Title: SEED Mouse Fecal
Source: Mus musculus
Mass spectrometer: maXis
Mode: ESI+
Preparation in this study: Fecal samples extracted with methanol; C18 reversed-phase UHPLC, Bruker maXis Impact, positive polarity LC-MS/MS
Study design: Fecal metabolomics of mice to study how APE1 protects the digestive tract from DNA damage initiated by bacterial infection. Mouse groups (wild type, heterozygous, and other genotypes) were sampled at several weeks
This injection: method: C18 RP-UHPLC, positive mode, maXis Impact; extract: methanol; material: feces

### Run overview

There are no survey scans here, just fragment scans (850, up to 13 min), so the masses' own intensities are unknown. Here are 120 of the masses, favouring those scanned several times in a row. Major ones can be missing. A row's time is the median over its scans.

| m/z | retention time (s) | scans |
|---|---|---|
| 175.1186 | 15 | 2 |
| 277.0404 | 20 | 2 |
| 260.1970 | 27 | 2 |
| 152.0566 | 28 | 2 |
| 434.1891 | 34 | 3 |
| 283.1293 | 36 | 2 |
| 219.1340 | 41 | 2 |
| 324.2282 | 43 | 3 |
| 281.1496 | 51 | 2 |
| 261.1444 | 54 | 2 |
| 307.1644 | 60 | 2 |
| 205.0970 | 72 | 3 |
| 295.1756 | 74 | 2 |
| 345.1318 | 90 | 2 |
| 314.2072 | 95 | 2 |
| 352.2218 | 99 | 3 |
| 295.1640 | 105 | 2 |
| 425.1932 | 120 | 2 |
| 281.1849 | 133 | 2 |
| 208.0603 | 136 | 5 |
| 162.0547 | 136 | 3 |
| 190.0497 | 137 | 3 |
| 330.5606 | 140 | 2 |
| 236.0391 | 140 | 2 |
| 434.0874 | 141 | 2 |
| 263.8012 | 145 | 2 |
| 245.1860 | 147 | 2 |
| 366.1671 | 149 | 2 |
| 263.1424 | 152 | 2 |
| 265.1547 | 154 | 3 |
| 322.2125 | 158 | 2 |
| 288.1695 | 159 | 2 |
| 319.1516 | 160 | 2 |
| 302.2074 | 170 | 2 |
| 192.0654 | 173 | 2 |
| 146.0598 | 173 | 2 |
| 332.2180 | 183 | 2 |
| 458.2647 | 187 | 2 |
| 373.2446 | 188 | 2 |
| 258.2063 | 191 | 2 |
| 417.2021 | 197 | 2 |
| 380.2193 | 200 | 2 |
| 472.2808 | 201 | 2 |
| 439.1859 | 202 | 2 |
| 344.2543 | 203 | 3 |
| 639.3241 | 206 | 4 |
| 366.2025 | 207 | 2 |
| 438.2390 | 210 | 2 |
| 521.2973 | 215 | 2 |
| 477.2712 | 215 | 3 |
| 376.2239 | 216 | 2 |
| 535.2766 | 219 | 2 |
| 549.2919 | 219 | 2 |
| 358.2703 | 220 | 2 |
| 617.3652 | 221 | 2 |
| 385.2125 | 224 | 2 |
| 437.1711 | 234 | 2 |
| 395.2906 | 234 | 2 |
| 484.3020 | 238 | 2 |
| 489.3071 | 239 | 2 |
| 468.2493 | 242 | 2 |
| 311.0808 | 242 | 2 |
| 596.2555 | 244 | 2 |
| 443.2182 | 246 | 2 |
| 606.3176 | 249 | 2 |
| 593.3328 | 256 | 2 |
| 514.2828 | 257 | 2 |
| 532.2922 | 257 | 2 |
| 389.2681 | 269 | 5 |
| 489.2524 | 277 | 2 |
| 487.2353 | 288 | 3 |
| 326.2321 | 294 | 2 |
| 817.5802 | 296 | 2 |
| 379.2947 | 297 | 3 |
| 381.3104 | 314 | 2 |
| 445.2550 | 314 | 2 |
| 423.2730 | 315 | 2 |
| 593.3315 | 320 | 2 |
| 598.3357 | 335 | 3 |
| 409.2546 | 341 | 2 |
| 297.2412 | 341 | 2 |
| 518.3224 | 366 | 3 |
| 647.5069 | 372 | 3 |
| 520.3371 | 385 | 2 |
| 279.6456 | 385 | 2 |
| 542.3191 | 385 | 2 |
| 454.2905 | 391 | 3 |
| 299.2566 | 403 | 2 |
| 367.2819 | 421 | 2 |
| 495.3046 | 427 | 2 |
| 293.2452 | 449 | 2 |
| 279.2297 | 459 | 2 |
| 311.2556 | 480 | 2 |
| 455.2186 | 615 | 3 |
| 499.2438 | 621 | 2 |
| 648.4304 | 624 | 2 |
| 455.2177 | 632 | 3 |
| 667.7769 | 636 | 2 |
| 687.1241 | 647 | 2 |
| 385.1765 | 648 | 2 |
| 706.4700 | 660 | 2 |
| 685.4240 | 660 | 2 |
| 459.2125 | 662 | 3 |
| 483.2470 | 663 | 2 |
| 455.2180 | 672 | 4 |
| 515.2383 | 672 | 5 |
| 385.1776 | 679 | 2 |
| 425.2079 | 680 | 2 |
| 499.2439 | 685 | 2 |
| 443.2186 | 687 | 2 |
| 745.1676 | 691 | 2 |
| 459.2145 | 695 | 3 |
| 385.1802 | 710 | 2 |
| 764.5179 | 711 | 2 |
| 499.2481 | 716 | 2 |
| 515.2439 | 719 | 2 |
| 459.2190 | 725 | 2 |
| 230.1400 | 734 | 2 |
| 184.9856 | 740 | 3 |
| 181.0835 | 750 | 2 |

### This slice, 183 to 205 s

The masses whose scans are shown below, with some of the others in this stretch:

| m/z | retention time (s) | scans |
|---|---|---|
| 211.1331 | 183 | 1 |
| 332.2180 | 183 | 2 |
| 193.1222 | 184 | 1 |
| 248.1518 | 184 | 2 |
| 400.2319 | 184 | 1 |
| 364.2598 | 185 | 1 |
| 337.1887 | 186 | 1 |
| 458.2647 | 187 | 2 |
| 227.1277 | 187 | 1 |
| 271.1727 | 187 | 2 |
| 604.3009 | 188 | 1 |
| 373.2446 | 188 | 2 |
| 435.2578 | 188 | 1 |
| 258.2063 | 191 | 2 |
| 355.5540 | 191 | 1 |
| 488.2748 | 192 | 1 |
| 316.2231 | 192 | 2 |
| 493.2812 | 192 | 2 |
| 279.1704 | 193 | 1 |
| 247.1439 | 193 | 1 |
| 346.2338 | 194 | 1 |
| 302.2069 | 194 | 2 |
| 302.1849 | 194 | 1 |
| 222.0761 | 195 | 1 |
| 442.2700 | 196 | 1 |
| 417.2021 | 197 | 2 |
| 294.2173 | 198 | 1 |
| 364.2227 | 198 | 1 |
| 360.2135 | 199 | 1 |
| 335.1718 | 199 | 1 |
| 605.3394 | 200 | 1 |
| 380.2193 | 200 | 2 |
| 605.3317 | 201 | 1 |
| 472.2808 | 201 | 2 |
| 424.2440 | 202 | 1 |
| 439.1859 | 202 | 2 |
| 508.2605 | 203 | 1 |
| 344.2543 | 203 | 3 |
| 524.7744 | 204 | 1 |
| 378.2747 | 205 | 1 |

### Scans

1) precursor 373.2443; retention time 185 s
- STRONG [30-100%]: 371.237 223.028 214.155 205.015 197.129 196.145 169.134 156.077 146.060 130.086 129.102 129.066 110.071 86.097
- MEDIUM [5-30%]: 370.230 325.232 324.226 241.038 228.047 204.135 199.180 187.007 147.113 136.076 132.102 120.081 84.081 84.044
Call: Likely formula C17H32N4O5 ([M+H]+, ion C17H33N4O5+). This scan alone may not settle the call. Estimated probability 0.87.
Assigned peaks:
  204.135: C8H18N3O3+
  199.180: C11H23N2O+
  197.129: C10H17N2O2+
  196.145: C10H18N3O+
  169.134: C9H17N2O+
  156.077: C6H10N3O2+
  147.113: C6H15N2O2+
  146.060: C9H8NO+
  136.076: C8H10NO+
  132.102: C6H14NO2+
  130.086: C6H12NO2+
  129.102: C6H13N2O+
  129.066: C5H9N2O2+
  110.071: C5H8N3+
  86.097: C5H12N+
  84.081: C5H10N+
  84.044: C4H6NO+

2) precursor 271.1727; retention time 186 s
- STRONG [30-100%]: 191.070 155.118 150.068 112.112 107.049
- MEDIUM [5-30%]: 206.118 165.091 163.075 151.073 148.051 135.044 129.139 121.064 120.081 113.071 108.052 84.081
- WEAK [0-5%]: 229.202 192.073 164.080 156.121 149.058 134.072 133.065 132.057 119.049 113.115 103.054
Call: Small ions: 129.139 C7H17N2+, 112.112 C7H14N+, 84.081 C5H10N+.

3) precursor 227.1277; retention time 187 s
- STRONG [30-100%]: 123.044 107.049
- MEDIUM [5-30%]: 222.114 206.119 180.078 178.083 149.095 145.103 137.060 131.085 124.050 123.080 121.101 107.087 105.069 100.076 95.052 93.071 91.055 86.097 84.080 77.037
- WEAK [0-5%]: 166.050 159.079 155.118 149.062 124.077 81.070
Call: Likely formula C12H18O4 ([M+H]+, ion C12H19O4+). Estimated probability 0.72.
Assigned peaks:
  159.079: C11H11O+
  149.095: C10H13O+ loss of C2H6O3
  137.060: C8H9O2+ loss of C4H10O2
  131.085: C10H11+
  123.080: C8H11O+
  123.044: C7H7O2+
  121.101: C9H13+
  107.049: C7H7O+
  105.069: C8H9+
  91.055: C7H7+
  81.070: C6H9+
  77.037: C6H5+

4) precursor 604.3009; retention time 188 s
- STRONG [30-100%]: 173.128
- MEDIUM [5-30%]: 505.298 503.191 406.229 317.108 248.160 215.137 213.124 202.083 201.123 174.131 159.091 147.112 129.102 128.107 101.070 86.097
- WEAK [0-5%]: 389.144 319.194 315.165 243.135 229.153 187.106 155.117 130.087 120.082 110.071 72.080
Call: Small ions: 101.070 C4H9N2O+, 86.097 C5H12N+.

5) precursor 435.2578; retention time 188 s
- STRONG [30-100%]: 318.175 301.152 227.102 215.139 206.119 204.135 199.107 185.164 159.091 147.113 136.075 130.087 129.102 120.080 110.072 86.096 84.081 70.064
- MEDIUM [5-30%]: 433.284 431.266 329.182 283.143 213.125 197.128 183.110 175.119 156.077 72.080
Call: Small ions: 86.096 C5H12N+, 84.081 C5H10N+, 72.080 C4H10N+, 70.064 C4H8N+.

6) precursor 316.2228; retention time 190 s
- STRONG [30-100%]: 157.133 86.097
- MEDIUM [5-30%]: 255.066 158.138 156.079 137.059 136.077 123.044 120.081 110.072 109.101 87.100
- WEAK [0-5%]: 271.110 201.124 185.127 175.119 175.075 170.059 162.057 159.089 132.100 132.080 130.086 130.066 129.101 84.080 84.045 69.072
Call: Ion formula probably C15H30N3O4+. Estimated probability 0.69.
Assigned peaks:
  185.127: C9H17N2O2+
  157.133: C8H17N2O+
  156.079: C11H10N+
  137.059: C8H9O2+
  136.077: C8H10NO+
  130.066: C9H8N+
  123.044: C7H7O2+
  110.072: C5H8N3+
  109.101: C8H13+
  86.097: C5H12N+

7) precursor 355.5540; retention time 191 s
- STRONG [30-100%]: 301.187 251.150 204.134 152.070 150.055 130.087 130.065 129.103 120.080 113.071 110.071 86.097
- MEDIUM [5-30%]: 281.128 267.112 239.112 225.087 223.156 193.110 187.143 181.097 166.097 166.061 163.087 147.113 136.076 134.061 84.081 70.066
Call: Small ions: 130.087 C6H12NO2+, 130.065 C9H8N+, 129.103 C6H13N2O+, 113.071 C5H9N2O+, 86.097 C5H12N+, 84.081 C5H10N+, 70.066 C4H8N+.

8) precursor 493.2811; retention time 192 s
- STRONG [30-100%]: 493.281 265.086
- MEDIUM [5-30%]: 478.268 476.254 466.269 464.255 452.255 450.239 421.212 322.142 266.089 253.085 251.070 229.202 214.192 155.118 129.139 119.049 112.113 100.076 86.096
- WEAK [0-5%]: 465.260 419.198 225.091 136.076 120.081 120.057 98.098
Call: Likely formula C28H36N4O4 ([M+H]+, ion C28H37N4O4+). Estimated probability 0.91.
Assigned peaks:
  493.281: precursor
  476.254: C28H34N3O4+ loss of NH3
  466.269: C27H36N3O4+ loss of HCN
  464.255: C27H34N3O4+ loss of CH3N
  452.255: C26H34N3O4+ loss of C2H3N
  450.239: C26H32N3O4+ loss of C2H5N
  421.212: C25H29N2O4+ loss of C3H8N2
  419.198: C25H27N2O4+ loss of C3H10N2
  322.142: C20H20NO3+
  265.086: C17H13O3+
  253.085: C16H13O3+
  251.070: C16H11O3+
  229.202: C11H25N4O+
  225.091: C15H13O2+
  155.118: C8H15N2O+
  136.076: C8H10NO+
  129.139: C7H17N2+
  119.049: C8H7O+
  112.113: C7H14N+
  100.076: C5H10NO+
  98.098: C6H12N+
  86.096: C5H12N+
Ranked candidates for C28H36N4O4 [M+H]+:
  O=C1C2c3cc(ccc3OC2c2ccc(O)cc2)C2CC(O)=NCCCN1CCCCNCCCN2, p=27%
  O=C1CC2NCCCNCCCCN(CCCN1)C(=O)C=Cc1ccc(O)c(c1)Oc1ccc2cc1, p=15%
  O=C1CC2NCCCNCCCCN(CCCN1)C(=O)C1c3c(cccc32)OC1c1ccc(O)cc1, p=14%
  none of these, p=44%

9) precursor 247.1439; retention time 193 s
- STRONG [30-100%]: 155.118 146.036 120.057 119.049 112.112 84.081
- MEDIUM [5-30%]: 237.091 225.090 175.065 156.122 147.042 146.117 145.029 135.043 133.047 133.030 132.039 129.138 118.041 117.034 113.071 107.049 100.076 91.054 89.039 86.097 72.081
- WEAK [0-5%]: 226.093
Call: Formula candidates: C14H19N2O2+ 0.63. Assuming C14H19N2O2+: peaks explained: 155.118 C8H15N2O+, 147.042 C9H7O2+, 145.029 C9H5O2+, 135.043 C8H7O2+, 119.049 C8H7O+, 117.034 C8H5O+, 113.071 C5H9N2O+, 112.112 C7H14N+, 107.049 C7H7O+, 100.076 C5H10NO+, 91.054 C7H7+, 89.039 C7H5+, 86.097 C5H12N+, 84.081 C5H10N+, 72.081 C4H10N+.

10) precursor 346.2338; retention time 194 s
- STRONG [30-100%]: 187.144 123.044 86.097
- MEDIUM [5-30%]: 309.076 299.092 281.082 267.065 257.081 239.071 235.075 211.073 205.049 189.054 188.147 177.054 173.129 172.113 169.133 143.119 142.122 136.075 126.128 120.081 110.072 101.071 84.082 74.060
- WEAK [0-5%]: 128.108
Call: Likely formula C16H31N3O5 ([M+H]+, ion C16H32N3O5+). This scan alone may not settle the call. Estimated probability 0.70.
Assigned peaks:
  189.054: C11H9O3+
  187.144: C9H19N2O2+
  177.054: C10H9O3+
  173.129: C8H17N2O2+
  172.113: C12H14N+
  169.133: C9H17N2O+
  142.122: C8H16NO+
  136.075: C8H10NO+
  126.128: C8H16N+
  123.044: C7H7O2+
  101.071: C4H9N2O+
  86.097: C5H12N+
  84.082: C5H10N+
  74.060: C3H8NO+
Ranked candidates for C16H31N3O5 [M+H]+:
  Thr-Ile-Ile, CCC(C)C(NC(=O)C(NC(=O)C(N)C(C)O)C(C)CC)C(=O)O, p=18%
  Thr-Leu-Ile, CCC(C)C(NC(=O)C(CC(C)C)NC(=O)C(N)C(C)O)C(=O)O, p=8%
  Thr-Ile-Leu, CCC(C)C(NC(=O)C(N)C(C)O)C(=O)NC(CC(C)C)C(=O)O, p=6%
  Ile-Thr-Ile, CCC(C)C(N)C(=O)NC(C(=O)NC(C(=O)O)C(C)CC)C(C)O, p=4%
  none of these, p=64%

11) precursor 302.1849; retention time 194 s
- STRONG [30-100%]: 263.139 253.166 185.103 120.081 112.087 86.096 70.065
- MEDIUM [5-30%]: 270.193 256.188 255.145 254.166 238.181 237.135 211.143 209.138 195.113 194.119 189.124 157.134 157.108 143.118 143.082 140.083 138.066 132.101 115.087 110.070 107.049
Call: Small ions: 115.087 C5H11N2O+, 86.096 C5H12N+, 70.065 C4H8N+.

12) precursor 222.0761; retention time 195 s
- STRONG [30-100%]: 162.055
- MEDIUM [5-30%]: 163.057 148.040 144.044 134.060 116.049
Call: Likely formula C11H11NO4 ([M+H]+, ion C11H12NO4+). This scan alone may not settle the call. Estimated probability 0.89.
Assigned peaks:
  162.055: C9H8NO2+ loss of C2H4O2
  148.040: C8H6NO2+ loss of C3H6O2
  144.044: C9H6NO+ loss of C2H6O3
  134.060: C8H8NO+ loss of C3H4O3
  116.049: C8H6N+
Ranked candidates for C11H11NO4 [M+H]+:
  Methyl 5-hydroxyoxindole-3-acetate, COC(=O)CC1C(=O)Nc2ccc(O)cc21, p=9%
  3,5-dihydroxy-3-(2-oxopropyl)-1H-indol-2-one, CC(=O)CC1(O)C(=O)Nc2ccc(O)cc21, p=4%
  none of these, p=87%

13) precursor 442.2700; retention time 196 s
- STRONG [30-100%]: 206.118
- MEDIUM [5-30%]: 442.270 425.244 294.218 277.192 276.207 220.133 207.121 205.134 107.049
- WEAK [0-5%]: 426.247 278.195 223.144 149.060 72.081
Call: Likely formula C25H35N3O4 ([M+H]+, ion C25H36N3O4+). Estimated probability 0.88. Likely class: Phenols.
Assigned peaks:
  442.270: precursor
  425.244: C25H33N2O4+ loss of NH3
  276.207: C16H26N3O+
  223.144: C12H19N2O2+
  220.133: C13H18NO2+
  206.118: C12H16NO2+
  205.134: C12H17N2O+
  149.060: C9H9O2+
  107.049: C7H7O+
Ranked candidates for C25H35N3O4 [M+H]+:
  NCCCCN(CCCNC(=O)CCc1ccc(O)cc1)C(=O)CCc1ccc(O)cc1 (in silico), p=11%
  O=C(CCc1ccc(O)cc1)NCCCCNCCCNC(=O)CCc1ccc(O)cc1 (in silico), p=5%
  none of these, p=84%

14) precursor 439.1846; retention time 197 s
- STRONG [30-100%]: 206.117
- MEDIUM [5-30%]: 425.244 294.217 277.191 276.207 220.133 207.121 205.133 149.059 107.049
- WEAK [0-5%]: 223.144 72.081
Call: Ion formula probably C24H27N2O6+. This scan alone may not settle the call. Estimated probability 0.68.
Assigned peaks:
  220.133: C13H18NO2+
  206.117: C12H16NO2+
  205.133: C12H17N2O+
  149.059: C9H9O2+
  107.049: C7H7O+

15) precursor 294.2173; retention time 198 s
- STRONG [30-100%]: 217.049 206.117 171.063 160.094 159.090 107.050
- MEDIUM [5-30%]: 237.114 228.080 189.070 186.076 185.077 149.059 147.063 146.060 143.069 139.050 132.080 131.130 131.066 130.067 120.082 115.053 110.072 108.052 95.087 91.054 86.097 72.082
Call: Likely formula C16H27N3O2 ([M+H]+, ion C16H28N3O2+). This scan alone may not settle the call. Estimated probability 0.72.
Assigned peaks:
  206.117: C12H16NO2+ loss of C4H12N2
  159.090: C10H11N2+
  149.059: C9H9O2+
  146.060: C9H8NO+
  139.050: C6H7N2O2+
  132.080: C9H10N+
  115.053: C9H7+
  107.050: C7H7O+
  91.054: C7H7+
  86.097: C5H12N+
  72.082: C4H10N+

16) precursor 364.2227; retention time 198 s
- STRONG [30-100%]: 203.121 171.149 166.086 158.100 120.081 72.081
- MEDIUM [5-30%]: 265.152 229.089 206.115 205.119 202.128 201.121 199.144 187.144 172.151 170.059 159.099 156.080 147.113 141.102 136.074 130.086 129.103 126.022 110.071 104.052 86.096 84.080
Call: Likely formula C19H29N3O4 ([M+H]+, ion C19H30N3O4+). Estimated probability 0.77. Likely class: Polypeptides.
Assigned peaks:
  265.152: C14H21N2O3+ loss of C5H9NO
  206.115: C7H16N3O4+
  201.121: C9H17N2O3+
  199.144: C10H19N2O2+
  187.144: C9H19N2O2+
  171.149: C9H19N2O+
  170.059: C11H8NO+
  166.086: C9H12NO2+
  156.080: C11H10N+
  147.113: C6H15N2O2+
  141.102: C7H13N2O+
  136.074: C8H10NO+
  130.086: C6H12NO2+
  129.103: C6H13N2O+
  110.071: C5H8N3+
  86.096: C5H12N+
  84.080: C5H10N+
  72.081: C4H10N+

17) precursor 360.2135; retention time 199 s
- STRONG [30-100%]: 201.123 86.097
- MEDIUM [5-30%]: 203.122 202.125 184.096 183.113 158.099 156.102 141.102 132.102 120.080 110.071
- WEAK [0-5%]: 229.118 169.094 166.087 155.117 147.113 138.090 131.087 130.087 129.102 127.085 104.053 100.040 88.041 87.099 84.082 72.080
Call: Tentatively Asp-Leu-Ile, CCC(C)C(NC(=O)C(CC(C)C)NC(=O)C(N)CC(=O)O)C(=O)O or a related isomer (C16H29N3O6, [M+H]+). Estimated probability 0.50. Likely class: Polypeptides.
Assigned peaks:
  201.123: C9H17N2O3+
  184.096: C9H14NO3+
  183.113: C9H15N2O2+
  156.102: C8H14NO2+
  155.117: C8H15N2O+
  141.102: C7H13N2O+
  138.090: C8H12NO+
  132.102: C6H14NO2+
  129.102: C6H13N2O+
  110.071: C5H8N3+
  86.097: C5H12N+

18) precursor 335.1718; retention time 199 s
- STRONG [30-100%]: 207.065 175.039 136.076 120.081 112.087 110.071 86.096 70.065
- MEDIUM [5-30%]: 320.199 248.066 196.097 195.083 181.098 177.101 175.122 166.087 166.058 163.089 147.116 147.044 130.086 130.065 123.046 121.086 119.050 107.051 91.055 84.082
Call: Likely formula C16H22N4O4 ([M+H]+, ion C16H23N4O4+). This scan alone may not settle the call. Estimated probability 0.73.
Assigned peaks:
  248.066: C11H10N3O4+ loss of C5H13N
  207.065: C11H11O4+
  196.097: C10H14NO3+
  177.101: C10H13N2O+
  175.122: C11H15N2+
  175.039: C10H7O3+
  166.087: C9H12NO2+
  147.116: C11H15+
  147.044: C9H7O2+
  136.076: C8H10NO+
  130.086: C6H12NO2+
  130.065: C9H8N+
  119.050: C8H7O+
  112.087: C5H10N3+
  110.071: C5H8N3+
  91.055: C7H7+
  86.096: C5H12N+
  70.065: C4H8N+
Ranked candidates for C16H22N4O4 [M+H]+:
  COc1cc(C=CC(=O)NC2CCCN2C(=N)N)cc(OC)c1O (in silico), p=11%
  none of these, p=89%

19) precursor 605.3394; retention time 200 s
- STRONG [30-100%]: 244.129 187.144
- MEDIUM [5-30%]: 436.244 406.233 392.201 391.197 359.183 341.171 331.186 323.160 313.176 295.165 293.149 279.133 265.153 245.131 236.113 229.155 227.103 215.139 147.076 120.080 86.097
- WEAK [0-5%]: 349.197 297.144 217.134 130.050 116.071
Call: Likely formula C27H48N4O11 ([M+H]+, ion C27H49N4O11+). This scan alone may not settle the call. Estimated probability 0.84.
Assigned peaks:
  391.197: C18H31O9+
  359.183: C16H27N2O7+
  341.171: C16H25N2O6+
  323.160: C16H23N2O5+
  313.176: C15H25N2O5+
  297.144: C14H21N2O5+
  293.149: C15H21N2O4+
  279.133: C14H19N2O4+
  265.153: C14H21N2O3+
  244.129: C10H18N3O4+
  236.113: C9H18NO6+
  229.155: C11H21N2O3+
  227.103: C10H15N2O4+
  217.134: C13H17N2O+
  215.139: C10H19N2O3+
  187.144: C9H19N2O2+
  147.076: C5H11N2O3+
  116.071: C5H10NO2+
  86.097: C5H12N+

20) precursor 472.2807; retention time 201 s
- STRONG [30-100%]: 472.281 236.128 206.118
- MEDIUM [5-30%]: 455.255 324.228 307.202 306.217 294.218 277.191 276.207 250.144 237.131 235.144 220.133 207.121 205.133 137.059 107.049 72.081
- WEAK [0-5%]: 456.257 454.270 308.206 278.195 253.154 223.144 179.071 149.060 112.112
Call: Ion formula probably C26H38N3O5+. Estimated probability 0.64.
Assigned peaks:
  472.281: precursor
  455.255: C26H35N2O5+ loss of NH3
  306.217: C17H28N3O2+
  276.207: C16H26N3O+
  250.144: C14H20NO3+
  236.128: C13H18NO3+
  235.144: C13H19N2O2+
  223.144: C12H19N2O2+
  220.133: C13H18NO2+
  206.118: C12H16NO2+
  205.133: C12H17N2O+
  179.071: C10H11O3+
  149.060: C9H9O2+
  137.059: C8H9O2+
  107.049: C7H7O+
  72.081: C4H10N+
Ranked candidates for C26H37N3O5 [M+H]+:
  COc1cc(CCC(=O)NCCCN(CCCCN)C(=O)CCc2ccc(O)cc2)ccc1O (in silico), p=7%
  COc1cc(CCC(=O)NCCCCNCCCNC(=O)CCc2ccc(O)cc2)ccc1O (in silico), p=3%
  none of these, p=90%

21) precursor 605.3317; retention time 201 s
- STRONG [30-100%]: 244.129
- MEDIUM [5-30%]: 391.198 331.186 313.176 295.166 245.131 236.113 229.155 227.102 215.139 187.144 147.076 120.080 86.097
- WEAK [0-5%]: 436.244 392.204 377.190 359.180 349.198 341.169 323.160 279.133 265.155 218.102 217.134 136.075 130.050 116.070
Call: Ion formula probably C27H49N4O11+. This scan alone may not settle the call. Estimated probability 0.73.
Assigned peaks:
  391.198: C18H31O9+
  341.169: C16H25N2O6+
  323.160: C16H23N2O5+
  244.129: C10H18N3O4+
  236.113: C9H18NO6+
  229.155: C11H21N2O3+
  227.102: C10H15N2O4+
  215.139: C10H19N2O3+
  187.144: C9H19N2O2+
  147.076: C5H11N2O3+
  136.075: C8H10NO+
  116.070: C5H10NO2+
  86.097: C5H12N+

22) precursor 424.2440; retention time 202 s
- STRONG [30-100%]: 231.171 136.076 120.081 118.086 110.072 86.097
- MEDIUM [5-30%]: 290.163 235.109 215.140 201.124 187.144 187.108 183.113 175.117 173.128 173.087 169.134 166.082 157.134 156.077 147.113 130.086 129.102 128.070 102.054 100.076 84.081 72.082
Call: Likely formula C21H33N3O6 ([M+H]+, ion C21H34N3O6+). Estimated probability 0.87. Likely class: Carboxylic acids and derivatives. This scan alone may not settle the call.
Assigned peaks:
  290.163: C19H20N3+
  235.109: C12H15N2O3+
  231.171: C11H23N2O3+
  215.140: C10H19N2O3+
  201.124: C9H17N2O3+
  187.144: C9H19N2O2+
  187.108: C8H15N2O3+
  183.113: C9H15N2O2+
  173.128: C8H17N2O2+
  169.134: C9H17N2O+
  166.082: C4H12N3O4+
  157.134: C8H17N2O+
  147.113: C6H15N2O2+
  136.076: C8H10NO+
  130.086: C6H12NO2+
  129.102: C6H13N2O+
  128.070: C6H10NO2+
  118.086: C5H12NO2+
  110.072: C5H8N3+
  102.054: C4H8NO2+
  100.076: C5H10NO+
  86.097: C5H12N+
  84.081: C5H10N+

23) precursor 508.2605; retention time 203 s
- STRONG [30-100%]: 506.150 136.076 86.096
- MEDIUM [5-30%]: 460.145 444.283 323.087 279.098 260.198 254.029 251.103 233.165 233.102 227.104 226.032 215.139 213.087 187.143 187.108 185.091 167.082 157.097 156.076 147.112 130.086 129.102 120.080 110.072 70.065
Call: Small ions: 86.096 C5H12N+, 70.065 C4H8N+.

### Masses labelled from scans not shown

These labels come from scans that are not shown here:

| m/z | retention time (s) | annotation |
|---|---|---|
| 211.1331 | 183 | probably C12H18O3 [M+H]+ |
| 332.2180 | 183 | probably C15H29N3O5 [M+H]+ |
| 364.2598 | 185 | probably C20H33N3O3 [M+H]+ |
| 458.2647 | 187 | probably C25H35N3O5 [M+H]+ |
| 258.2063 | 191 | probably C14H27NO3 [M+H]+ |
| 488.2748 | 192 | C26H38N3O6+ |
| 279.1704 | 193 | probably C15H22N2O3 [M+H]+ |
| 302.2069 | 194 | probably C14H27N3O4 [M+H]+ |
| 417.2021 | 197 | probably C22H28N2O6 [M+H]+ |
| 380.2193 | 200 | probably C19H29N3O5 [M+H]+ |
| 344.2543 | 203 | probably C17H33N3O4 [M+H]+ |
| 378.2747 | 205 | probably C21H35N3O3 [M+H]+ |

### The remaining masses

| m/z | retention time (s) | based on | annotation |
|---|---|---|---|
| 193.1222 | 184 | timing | probably [M+H-H2O]+ of the molecule that gives 211.1331 (C12H18O3) |
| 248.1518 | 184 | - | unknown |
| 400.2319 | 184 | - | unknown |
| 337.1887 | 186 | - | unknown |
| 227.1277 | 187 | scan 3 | probably C12H18O4 [M+H]+ |
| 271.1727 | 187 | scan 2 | unknown |
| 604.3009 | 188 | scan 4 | unknown |
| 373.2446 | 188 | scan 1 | probably C17H32N4O5 [M+H]+ |
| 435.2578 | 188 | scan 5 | unknown |
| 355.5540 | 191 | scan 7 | unknown |
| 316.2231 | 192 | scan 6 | tentatively C15H30N3O4+ |
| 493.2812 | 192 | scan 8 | probably C28H36N4O4 [M+H]+ |
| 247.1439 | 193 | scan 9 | unknown |
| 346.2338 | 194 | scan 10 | probably C16H31N3O5 [M+H]+ |
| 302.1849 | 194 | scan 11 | unknown |
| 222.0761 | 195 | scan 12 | probably C11H11NO4 [M+H]+ |
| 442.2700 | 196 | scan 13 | probably C25H35N3O4 [M+H]+ |
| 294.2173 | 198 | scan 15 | probably C16H27N3O2 [M+H]+ |
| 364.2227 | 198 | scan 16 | probably C19H29N3O4 [M+H]+ |
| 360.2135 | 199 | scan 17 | tentatively Asp-Leu-Ile or an isomer, C16H29N3O6 [M+H]+ |
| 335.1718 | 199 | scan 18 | probably C16H22N4O4 [M+H]+ |
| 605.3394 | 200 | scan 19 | probably C27H48N4O11 [M+H]+ |
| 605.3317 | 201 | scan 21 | tentatively C27H49N4O11+ |
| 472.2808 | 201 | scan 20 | tentatively C26H38N3O5+ |
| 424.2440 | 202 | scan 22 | probably C21H33N3O6 [M+H]+ |
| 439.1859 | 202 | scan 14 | tentatively C24H27N2O6+ |
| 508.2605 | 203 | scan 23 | unknown |
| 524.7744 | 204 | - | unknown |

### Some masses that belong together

- At 183 s, 2 masses probably come from one molecule, C12H18O3: 211.1331 [M+H]+ and 193.1222 [M+H-H2O]+.